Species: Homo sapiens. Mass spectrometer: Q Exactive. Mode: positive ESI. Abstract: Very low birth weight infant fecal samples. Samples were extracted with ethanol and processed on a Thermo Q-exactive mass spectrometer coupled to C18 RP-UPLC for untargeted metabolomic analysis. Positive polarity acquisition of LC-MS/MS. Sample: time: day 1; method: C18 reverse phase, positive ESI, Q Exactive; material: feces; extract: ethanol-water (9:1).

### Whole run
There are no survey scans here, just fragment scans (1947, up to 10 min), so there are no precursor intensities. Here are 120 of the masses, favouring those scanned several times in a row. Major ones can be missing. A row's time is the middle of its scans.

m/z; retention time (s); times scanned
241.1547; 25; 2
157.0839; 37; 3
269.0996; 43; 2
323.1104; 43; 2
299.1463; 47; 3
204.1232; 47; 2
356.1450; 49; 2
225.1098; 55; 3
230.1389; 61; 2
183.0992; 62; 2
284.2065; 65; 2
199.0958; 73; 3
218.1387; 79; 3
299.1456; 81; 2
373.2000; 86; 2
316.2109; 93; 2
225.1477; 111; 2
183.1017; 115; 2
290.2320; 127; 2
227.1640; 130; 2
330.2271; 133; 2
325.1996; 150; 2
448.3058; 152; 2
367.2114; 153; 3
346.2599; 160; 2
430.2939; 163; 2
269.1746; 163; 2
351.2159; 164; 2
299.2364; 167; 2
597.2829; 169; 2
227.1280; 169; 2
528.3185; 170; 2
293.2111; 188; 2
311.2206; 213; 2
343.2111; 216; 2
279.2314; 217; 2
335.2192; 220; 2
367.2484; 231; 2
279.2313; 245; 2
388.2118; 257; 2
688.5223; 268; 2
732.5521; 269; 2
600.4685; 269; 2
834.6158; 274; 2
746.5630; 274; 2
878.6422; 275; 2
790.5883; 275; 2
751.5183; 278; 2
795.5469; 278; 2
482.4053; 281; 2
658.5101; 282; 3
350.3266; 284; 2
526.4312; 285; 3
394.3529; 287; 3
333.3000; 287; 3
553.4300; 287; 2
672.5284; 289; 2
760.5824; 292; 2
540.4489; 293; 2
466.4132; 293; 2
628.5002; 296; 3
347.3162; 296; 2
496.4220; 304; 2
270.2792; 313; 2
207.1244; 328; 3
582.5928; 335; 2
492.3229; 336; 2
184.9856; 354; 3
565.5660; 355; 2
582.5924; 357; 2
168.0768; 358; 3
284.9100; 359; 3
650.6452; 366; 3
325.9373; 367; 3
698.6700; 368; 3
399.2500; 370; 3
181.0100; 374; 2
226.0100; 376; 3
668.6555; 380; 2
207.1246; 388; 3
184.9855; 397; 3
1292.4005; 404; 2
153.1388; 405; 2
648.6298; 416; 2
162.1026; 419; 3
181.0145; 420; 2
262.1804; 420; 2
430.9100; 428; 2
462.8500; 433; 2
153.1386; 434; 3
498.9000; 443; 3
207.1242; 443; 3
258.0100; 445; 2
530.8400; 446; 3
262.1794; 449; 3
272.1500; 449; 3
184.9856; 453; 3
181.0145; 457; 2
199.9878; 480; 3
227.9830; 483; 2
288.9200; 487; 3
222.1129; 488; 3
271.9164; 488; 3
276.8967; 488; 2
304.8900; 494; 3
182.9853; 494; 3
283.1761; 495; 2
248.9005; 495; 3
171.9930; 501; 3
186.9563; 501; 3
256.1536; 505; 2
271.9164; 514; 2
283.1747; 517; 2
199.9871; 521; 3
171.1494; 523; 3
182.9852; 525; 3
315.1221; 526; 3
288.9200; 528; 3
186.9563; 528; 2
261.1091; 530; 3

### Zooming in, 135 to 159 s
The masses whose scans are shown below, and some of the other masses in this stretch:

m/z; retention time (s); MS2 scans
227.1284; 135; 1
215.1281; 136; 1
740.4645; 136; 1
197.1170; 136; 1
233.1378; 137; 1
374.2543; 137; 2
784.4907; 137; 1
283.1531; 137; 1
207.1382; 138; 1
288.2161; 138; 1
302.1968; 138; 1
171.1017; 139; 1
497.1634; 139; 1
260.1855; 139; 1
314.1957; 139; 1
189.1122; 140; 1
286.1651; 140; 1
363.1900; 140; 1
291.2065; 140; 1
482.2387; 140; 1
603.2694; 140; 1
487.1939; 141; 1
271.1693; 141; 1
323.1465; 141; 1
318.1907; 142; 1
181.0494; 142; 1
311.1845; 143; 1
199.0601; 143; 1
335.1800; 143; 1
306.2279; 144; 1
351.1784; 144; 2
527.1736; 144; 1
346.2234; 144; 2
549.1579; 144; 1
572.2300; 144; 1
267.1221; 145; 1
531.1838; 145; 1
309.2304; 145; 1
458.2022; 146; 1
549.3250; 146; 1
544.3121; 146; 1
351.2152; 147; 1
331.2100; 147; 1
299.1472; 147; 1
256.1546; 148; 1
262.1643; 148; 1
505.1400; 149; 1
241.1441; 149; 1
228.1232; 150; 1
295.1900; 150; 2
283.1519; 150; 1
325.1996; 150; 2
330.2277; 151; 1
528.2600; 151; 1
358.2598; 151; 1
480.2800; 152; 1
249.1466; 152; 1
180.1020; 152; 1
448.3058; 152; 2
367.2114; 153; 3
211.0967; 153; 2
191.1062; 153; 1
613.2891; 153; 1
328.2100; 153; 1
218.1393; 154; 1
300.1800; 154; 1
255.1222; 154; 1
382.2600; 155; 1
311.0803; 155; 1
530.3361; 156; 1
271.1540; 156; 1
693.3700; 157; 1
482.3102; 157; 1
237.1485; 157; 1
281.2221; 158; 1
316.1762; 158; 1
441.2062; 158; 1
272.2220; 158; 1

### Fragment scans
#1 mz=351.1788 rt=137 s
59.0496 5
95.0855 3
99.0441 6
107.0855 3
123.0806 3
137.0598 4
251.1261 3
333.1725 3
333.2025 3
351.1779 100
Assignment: C17H28NaO6+; most likely C17H28O6 as [M+Na]+. No structure assigned. A better scan would help confirm this.

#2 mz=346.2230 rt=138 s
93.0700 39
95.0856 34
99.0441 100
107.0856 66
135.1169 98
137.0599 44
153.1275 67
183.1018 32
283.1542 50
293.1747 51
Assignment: Comes out with scan 1, and the two masses fit one molecule, C17H28O6, as [M+Na]+ there and [M+NH4]+ here. That would make the ion C17H32NO6+.

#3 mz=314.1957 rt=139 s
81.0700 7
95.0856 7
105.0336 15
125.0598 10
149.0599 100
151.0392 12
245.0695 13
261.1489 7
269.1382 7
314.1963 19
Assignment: Tentative composition C16H28NO5+.
Ranked candidates for C16H24O5 [M+NH4]+: 2-[2-(2-propan-2-yloxyethoxy)ethoxy]ethyl benzoate, CC(C)OCCOCCOCCOC(=O)c1ccccc1 8%; 2-[2-(2-propoxyethoxy)ethoxy]ethyl benzoate, CCCOCCOCCOCCOC(=O)c1ccccc1 (in silico) 3%; not listed 89%

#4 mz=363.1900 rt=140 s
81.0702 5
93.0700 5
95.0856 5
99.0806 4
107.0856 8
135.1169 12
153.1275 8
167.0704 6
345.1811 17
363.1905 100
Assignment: Tentative composition C19H27N2O5+. A better scan would help confirm this.

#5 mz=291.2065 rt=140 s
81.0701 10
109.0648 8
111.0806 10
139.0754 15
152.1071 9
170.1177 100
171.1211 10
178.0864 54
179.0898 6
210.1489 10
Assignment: Tentative composition C17H27N2O2+. A better scan would help confirm this.

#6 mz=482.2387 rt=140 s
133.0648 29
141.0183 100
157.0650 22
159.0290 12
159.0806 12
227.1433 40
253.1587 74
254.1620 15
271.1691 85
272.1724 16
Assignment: [M+NH4]+ of C24H32O9: 16-Glucuronide-estriol, CC12CCC3c4ccc(O)cc4CCC3C1CC(OC1OC(C(=O)O)C(O)C(O)C1O)C2O, or an isomer much like it. Likely class: Steroids and steroid derivatives.
Ranked candidates for C24H32O9 [M+NH4]+: 16-Glucuronide-estriol, CC12CCC3c4ccc(O)cc4CCC3C1CC(OC1OC(C(=O)O)C(O)C(O)C1O)C2O 28%; 16alpha,17alpha-estriol 17-O-(beta-glucuronate), CC12CCC3c4ccc(O)cc4CCC3C1CC(O)C2OC1OC(C(=O)O)C(O)C(O)C1O 22%; estriol 3-glucuronide, CC12CCC3c4ccc(OC5OC(C(=O)O)C(O)C(O)C5O)cc4CCC3C1CC(O)C2O 17%; CC12CCC3c4ccc(O)cc4CCC3C1CCC2(O)OC1OC(C(=O)O)C(O)C(O)C1O 5%; not listed 28%

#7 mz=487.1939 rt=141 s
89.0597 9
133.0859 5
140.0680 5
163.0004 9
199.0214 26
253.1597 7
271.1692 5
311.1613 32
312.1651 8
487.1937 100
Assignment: Appears at about the same time as scan 6, and together they fit one molecule, C24H32O9, as [M+NH4]+ there and [M+Na]+ here. [M+Na]+ of C24H32O9: 16-Glucuronide-estriol, CC12CCC3c4ccc(O)cc4CCC3C1CC(OC1OC(C(=O)O)C(O)C(O)C1O)C2O, or an isomer much like it. Likely class: Steroids and steroid derivatives.
Ranked candidates for C24H32O9 [M+Na]+: 16-Glucuronide-estriol, CC12CCC3c4ccc(O)cc4CCC3C1CC(OC1OC(C(=O)O)C(O)C(O)C1O)C2O 46%; 16alpha,17alpha-estriol 17-O-(beta-glucuronate), CC12CCC3c4ccc(O)cc4CCC3C1CC(O)C2OC1OC(C(=O)O)C(O)C(O)C1O 27%; CC12CCC3c4ccc(O)cc4CCC3C1CCC2(O)OC1OC(C(=O)O)C(O)C(O)C1O 9%; estriol 3-glucuronide, CC12CCC3c4ccc(OC5OC(C(=O)O)C(O)C(O)C5O)cc4CCC3C1CC(O)C2O 8%; CC12CCC3c4ccc(OO)cc4CCC3C1CCC2OC1OC(C(=O)O)C(O)C(O)C1O 3%; not listed 7%

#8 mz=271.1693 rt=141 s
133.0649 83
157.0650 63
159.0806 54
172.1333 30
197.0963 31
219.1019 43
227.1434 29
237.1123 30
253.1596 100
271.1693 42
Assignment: Losses from the precursor: H2O to 253.1596. [M+H]+ of C18H22O2; probably Estrone, CC12CCC3c4ccc(O)cc4CCC3C1CCC2=O or a near isomer. Likely class: Steroids and steroid derivatives.
Ranked candidates for C18H22O2 [M+H]+: Estrone, CC12CCC3c4ccc(O)cc4CCC3C1CCC2=O 50%; CC12CCC(=O)C1C1CCc3cc(O)ccc3C1CC2 5%; CC12CCC3c4ccc(O)cc4CCC3C1CC(=O)C2 3%; CC12CCC3c4ccc(O)cc4CCC3C1CC1OC12 3%; not listed 39%

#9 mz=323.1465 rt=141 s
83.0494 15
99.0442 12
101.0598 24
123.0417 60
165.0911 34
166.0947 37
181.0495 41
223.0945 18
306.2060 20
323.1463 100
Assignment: C15H24NaO6+; most likely C15H24O6 as [M+Na]+. No structure assigned.

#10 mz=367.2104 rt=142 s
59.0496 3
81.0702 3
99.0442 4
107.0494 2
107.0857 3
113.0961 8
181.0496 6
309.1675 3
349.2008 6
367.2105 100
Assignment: Losses from the precursor: H2O to 349.2008. C20H31O6+; most likely C20H30O6 as [M+H]+. No structure assigned. A better scan would help confirm this.

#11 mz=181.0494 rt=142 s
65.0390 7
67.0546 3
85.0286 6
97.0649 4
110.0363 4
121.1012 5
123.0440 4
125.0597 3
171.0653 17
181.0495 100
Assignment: [M+H-H2O]+ of C9H10O5; best candidate, uncertain: Syringic acid, COc1cc(C(=O)O)cc(OC)c1O.
Ranked candidates for C9H10O5 [M+H-H2O]+: Syringic acid, COc1cc(C(=O)O)cc(OC)c1O 56%; 3-Hydroxy-4,5-dimethoxybenzoic acid, COc1cc(C(=O)O)cc(O)c1OC 5%; not listed 39%

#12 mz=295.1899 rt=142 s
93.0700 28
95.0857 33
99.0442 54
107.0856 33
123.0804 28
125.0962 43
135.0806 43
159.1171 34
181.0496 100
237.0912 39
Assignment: C17H27O4+; most likely C17H26O4 as [M+H]+. No structure assigned.

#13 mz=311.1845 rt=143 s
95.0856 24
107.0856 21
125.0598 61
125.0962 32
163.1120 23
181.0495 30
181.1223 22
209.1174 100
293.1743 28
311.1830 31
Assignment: Losses from the precursor: H2O to 293.1743. Tentative composition C17H27O5+. A better scan would help confirm this.

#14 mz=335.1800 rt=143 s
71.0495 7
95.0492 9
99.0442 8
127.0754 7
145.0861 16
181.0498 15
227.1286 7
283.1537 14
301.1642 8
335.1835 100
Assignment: Fragments with one fitting formula: 145.0861 C7H13O3+, 99.0442 C5H7O2+, 95.0492 C6H7O+, 71.0495 C4H7O+.

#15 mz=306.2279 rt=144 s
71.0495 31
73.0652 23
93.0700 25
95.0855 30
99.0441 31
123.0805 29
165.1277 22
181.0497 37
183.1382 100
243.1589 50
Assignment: Tentative composition C15H32NO5+. This ion alone may not settle the call.

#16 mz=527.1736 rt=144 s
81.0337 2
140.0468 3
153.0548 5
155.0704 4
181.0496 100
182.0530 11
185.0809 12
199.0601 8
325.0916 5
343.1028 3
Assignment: [M+H]+ of C24H30O13; a weak lead is COc1cc(C(=O)OCC2OC(Oc3cc(OC)c(OC)c(OC)c3)C(O)C(O)C2O)cc(OC)c1O or something close to it. Likely class: Tannins.
Ranked candidates for C24H30O13 [M+H]+: COc1cc(C(=O)OCC2OC(Oc3cc(OC)c(OC)c(OC)c3)C(O)C(O)C2O)cc(OC)c1O 12%; COc1cc(OC)c(OC2OC(COC(=O)c3cc(OC)c(O)c(OC)c3)C(O)C(O)C2O)c(OC)c1 (in silico) 4%; not listed 84%

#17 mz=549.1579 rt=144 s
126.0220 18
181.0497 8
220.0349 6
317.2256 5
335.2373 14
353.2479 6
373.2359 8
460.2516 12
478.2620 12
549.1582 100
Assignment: The ion is C24H30NaO13+. A better scan would help confirm this.

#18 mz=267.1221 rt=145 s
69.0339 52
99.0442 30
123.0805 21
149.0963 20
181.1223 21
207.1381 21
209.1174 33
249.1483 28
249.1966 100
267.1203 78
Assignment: Losses from the precursor: C3H2O3 to 181.1223. C12H20NaO5+; most likely C12H20O5 as [M+Na]+. No structure assigned.

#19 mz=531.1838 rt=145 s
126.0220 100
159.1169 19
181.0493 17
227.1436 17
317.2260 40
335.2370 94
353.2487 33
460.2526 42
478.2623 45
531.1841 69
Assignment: Fragments with one fitting formula: 159.1169 C12H15+.

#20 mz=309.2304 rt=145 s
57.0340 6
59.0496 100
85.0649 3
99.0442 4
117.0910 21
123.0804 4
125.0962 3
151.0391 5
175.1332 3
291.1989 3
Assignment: Fragments with one fitting formula: 59.0496 C3H7O+, 57.0340 C3H5O+.

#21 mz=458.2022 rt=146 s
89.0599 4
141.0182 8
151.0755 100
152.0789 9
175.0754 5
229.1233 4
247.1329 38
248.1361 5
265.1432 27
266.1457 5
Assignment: C21H32NO10+; most likely C21H28O10 as [M+NH4]+. No structure assigned. Likely class: Organooxygen compounds.
Ranked candidates for C21H28O10 [M+NH4]+: gamma-CEHC glucuronide, Cc1c(OC2OC(C(=O)O)C(O)C(O)C2O)cc2c(c1C)OC(C)(CCC(=O)O)CC2 45%; not listed 55%

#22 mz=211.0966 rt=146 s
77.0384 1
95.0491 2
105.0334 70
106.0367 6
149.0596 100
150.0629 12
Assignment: [M+H]+ of C11H14O4; a weak lead is 2-(2-Hydroxyethoxy)ethyl benzoate, O=C(OCCOCCO)c1ccccc1 or something close to it.
Ranked candidates for C11H14O4 [M+H]+: 2-(2-Hydroxyethoxy)ethyl benzoate, O=C(OCCOCCO)c1ccccc1 44%; not listed 56%

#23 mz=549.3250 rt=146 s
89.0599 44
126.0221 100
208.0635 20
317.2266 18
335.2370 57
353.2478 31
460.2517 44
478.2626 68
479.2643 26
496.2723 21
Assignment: Fragments with one fitting formula: 89.0599 C4H9O2+.

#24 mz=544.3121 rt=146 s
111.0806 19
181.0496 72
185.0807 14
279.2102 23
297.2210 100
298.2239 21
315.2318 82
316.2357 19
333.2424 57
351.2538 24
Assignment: Fragments with one fitting formula: 111.0806 C7H11O+.

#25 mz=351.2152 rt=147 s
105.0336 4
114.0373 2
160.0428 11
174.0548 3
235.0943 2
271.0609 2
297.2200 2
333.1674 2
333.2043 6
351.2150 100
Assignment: Losses from the precursor: H2O to 333.2043. Tentative composition C20H31O5+. A better scan would help confirm this.

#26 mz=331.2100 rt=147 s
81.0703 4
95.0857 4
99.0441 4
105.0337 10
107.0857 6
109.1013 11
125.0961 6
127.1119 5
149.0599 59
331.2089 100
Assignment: Tentative composition C15H32NaO6+. This ion alone may not settle the call.

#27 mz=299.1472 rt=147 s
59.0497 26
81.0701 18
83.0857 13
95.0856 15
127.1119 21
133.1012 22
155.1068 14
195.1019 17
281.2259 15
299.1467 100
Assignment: Fragments with one fitting formula: 133.1012 C10H13+, 127.1119 C8H15O+, 95.0856 C7H11+, 81.0701 C6H9+, 59.0497 C3H7O+.

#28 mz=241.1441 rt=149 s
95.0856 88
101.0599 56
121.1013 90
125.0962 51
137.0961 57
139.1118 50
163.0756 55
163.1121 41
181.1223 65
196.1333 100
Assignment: Losses from the precursor: C2H4O2 to 181.1223, C6H10O4 to 95.0856. The ion is C13H21O4+.

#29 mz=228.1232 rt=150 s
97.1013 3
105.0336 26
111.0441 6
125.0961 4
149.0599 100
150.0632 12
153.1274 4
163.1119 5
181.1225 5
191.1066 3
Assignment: Likely 2-(2-Hydroxyethoxy)ethyl benzoate, O=C(OCCOCCO)c1ccccc1 (C11H14O4, [M+NH4]+). Likely class: Benzene and substituted derivatives.
Ranked candidates for C11H14O4 [M+NH4]+: 2-(2-Hydroxyethoxy)ethyl benzoate, O=C(OCCOCCO)c1ccccc1 80%; not listed 20%

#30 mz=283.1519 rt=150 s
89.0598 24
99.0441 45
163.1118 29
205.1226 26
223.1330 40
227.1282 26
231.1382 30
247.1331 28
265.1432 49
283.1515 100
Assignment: Fragments with one fitting formula: 99.0441 C5H7O2+, 89.0598 C4H9O2+.

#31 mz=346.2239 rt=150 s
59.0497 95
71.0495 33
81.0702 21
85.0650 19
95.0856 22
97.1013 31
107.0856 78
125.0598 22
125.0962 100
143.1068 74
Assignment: This mass peaks at the same time as that of scan 1, and the two masses fit one molecule, C17H28O6, as [M+Na]+ there and [M+NH4]+ here. The ion is then C17H32NO6+.

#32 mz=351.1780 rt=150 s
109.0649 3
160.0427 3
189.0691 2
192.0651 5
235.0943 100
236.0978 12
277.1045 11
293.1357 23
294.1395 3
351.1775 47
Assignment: C17H28NaO6+; most likely C17H28O6 as [M+Na]+. No structure assigned.

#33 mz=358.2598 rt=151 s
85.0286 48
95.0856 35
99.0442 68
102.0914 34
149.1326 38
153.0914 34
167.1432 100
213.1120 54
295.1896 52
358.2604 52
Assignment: Tentative composition C19H36NO5+.

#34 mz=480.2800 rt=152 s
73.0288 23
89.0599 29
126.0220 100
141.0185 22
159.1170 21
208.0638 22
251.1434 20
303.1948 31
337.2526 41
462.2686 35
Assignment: Tentative composition C26H42NO5S+. Likely class: Steroids and steroid derivatives.

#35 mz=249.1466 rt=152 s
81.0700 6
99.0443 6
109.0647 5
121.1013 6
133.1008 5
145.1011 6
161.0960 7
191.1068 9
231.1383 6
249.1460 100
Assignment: C13H22NaO3+; most likely C13H22O3 as [M+Na]+. No structure assigned. A better scan would help confirm this.

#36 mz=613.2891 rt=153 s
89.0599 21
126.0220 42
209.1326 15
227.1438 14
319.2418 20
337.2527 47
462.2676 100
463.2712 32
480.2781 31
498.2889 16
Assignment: Fragments with one fitting formula: 89.0599 C4H9O2+.

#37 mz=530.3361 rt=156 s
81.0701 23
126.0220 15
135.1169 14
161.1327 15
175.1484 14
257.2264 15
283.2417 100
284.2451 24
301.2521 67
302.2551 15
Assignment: C27H48NO9+; most likely C27H44O9 as [M+NH4]+. No structure assigned. Likely class: Steroids and steroid derivatives.
Ranked candidates for C27H44O9 [M+NH4]+: Pregnanetriol 3a-O-b-glucuronide, CC(O)C1(O)CCC2C3CCC4CC(OC5OC(C(=O)O)C(O)C(O)C5O)CCC4(C)C3CCC21C 14%; CC12CCC(O)CC1CCC1C2CCC2(C)C(C(CO)OC3OC(C(=O)O)C(O)C(O)C3O)CCC12 4%; not listed 82%

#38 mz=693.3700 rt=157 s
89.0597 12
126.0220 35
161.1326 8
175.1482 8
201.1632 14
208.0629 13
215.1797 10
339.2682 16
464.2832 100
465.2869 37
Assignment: Fragments with one fitting formula: 161.1326 C12H17+, 89.0597 C4H9O2+.

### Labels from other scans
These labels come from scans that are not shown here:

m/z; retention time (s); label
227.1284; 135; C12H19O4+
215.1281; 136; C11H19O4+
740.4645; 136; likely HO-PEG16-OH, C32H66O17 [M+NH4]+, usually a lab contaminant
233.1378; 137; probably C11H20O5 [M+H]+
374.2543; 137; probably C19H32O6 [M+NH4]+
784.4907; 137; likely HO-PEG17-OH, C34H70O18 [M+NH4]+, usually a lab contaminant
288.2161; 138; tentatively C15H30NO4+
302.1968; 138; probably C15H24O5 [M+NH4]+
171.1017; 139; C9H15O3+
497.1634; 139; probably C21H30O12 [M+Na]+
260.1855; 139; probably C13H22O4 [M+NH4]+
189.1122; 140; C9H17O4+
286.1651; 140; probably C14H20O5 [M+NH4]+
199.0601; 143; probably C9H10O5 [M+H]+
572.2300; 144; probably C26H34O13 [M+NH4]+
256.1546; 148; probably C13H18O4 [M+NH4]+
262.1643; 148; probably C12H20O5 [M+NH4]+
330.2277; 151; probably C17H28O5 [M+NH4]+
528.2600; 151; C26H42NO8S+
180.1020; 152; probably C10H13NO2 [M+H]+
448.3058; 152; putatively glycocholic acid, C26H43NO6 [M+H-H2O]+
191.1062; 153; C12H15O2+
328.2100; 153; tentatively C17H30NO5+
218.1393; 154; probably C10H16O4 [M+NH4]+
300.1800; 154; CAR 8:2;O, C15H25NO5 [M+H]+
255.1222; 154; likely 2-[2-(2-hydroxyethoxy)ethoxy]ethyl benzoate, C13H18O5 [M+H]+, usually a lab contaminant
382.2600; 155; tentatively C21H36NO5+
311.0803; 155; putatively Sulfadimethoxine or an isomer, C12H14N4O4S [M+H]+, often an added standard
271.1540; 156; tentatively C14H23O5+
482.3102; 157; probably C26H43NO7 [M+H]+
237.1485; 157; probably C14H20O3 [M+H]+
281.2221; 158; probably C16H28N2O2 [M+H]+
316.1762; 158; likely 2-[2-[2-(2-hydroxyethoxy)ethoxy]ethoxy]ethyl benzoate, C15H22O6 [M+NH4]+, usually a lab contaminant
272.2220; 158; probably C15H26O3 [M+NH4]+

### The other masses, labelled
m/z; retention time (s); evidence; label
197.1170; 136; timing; probably [M+H-2H2O]+ of the molecule that gives 233.1378 (C11H20O5)
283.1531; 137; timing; probably [M+H-H2O]+ of the molecule that gives 323.1465 (C15H24O6)
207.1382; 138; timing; probably [M+H-2H2O]+ of the molecule that gives 260.1855 (C13H22O4)
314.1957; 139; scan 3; tentatively C16H28NO5+
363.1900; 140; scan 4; tentatively C19H27N2O5+
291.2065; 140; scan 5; tentatively C17H27N2O2+
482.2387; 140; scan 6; 16-Glucuronide-estriol or an isomer, C24H32O9 [M+NH4]+
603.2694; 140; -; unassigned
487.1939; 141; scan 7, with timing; probably [M+Na]+ of the molecule that gives 482.2387 (16-Glucuronide-estriol or an isomer)
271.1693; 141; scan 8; likely Estrone or an isomer, C18H22O2 [M+H]+
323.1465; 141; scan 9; probably C15H24O6 [M+Na]+
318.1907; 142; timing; probably [M+NH4]+ of the molecule that gives 323.1465 (C15H24O6)
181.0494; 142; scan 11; tentatively Syringic acid, C9H10O5 [M+H-H2O]+
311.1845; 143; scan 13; tentatively C17H27O5+
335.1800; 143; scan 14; unassigned
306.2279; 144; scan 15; tentatively C15H32NO5+
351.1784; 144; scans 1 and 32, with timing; probably [M+Na]+ of the molecule that gives 346.2234 (C17H28O6)
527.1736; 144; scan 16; tentatively COc1cc(C(=O)OCC2OC(Oc3cc(OC)c(OC)c(OC)c3)C(O)C(O)C2O)cc(OC)c1O or an isomer, C24H30O13 [M+H]+
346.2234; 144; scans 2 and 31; probably C17H28O6 [M+NH4]+
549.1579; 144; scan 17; probably C24H30NaO13+
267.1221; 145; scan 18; probably C12H20O5 [M+Na]+
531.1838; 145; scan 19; unassigned
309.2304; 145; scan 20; unassigned
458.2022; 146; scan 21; probably C21H28O10 [M+NH4]+
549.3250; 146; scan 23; unassigned
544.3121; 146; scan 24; unassigned
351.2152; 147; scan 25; tentatively C20H31O5+
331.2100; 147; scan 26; tentatively C15H32NaO6+
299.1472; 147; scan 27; unassigned
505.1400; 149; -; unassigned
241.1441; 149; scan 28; C13H21O4+
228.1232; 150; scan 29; likely 2-(2-Hydroxyethoxy)ethyl benzoate, C11H14O4 [M+NH4]+, usually a lab contaminant
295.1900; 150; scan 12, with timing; probably [M+H-H2O]+ of the molecule that gives 330.2277 (C17H28O5)
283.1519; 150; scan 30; unassigned
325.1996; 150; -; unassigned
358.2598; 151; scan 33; tentatively C19H36NO5+
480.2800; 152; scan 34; tentatively C26H42NO5S+
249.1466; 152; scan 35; probably C13H22O3 [M+Na]+
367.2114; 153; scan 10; probably C20H30O6 [M+H]+
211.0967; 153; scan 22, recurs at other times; tentatively 2-(2-Hydroxyethoxy)ethyl benzoate or an isomer, C11H14O4 [M+H]+, usually a lab contaminant (perhaps background, or a peak's tail)
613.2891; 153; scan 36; unassigned
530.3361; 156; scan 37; probably C27H44O9 [M+NH4]+
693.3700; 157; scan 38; unassigned
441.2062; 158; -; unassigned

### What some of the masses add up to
- At 137 s, 2 masses probably come from one molecule, C11H20O5: 233.1378 [M+H]+ and 197.1170 [M+H-2H2O]+.
- At 139 s, 2 masses probably come from one molecule, C13H22O4: 260.1855 [M+NH4]+ and 207.1382 [M+H-2H2O]+.
- At 140 s, 2 masses probably come from one molecule, 16-Glucuronide-estriol or an isomer (C24H32O9): 482.2387 [M+NH4]+ and 487.1939 [M+Na]+.
- At 141 s, 3 masses probably come from one molecule, C15H24O6: 323.1465 [M+Na]+, 318.1907 [M+NH4]+ and 283.1531 [M+H-H2O]+.
- At 144 s, 2 masses probably come from one molecule, C17H28O6: 346.2234 [M+NH4]+ and 351.1784 [M+Na]+.
- At 151 s, 2 masses probably come from one molecule, C17H28O5: 330.2277 [M+NH4]+ and 295.1900 [M+H-H2O]+.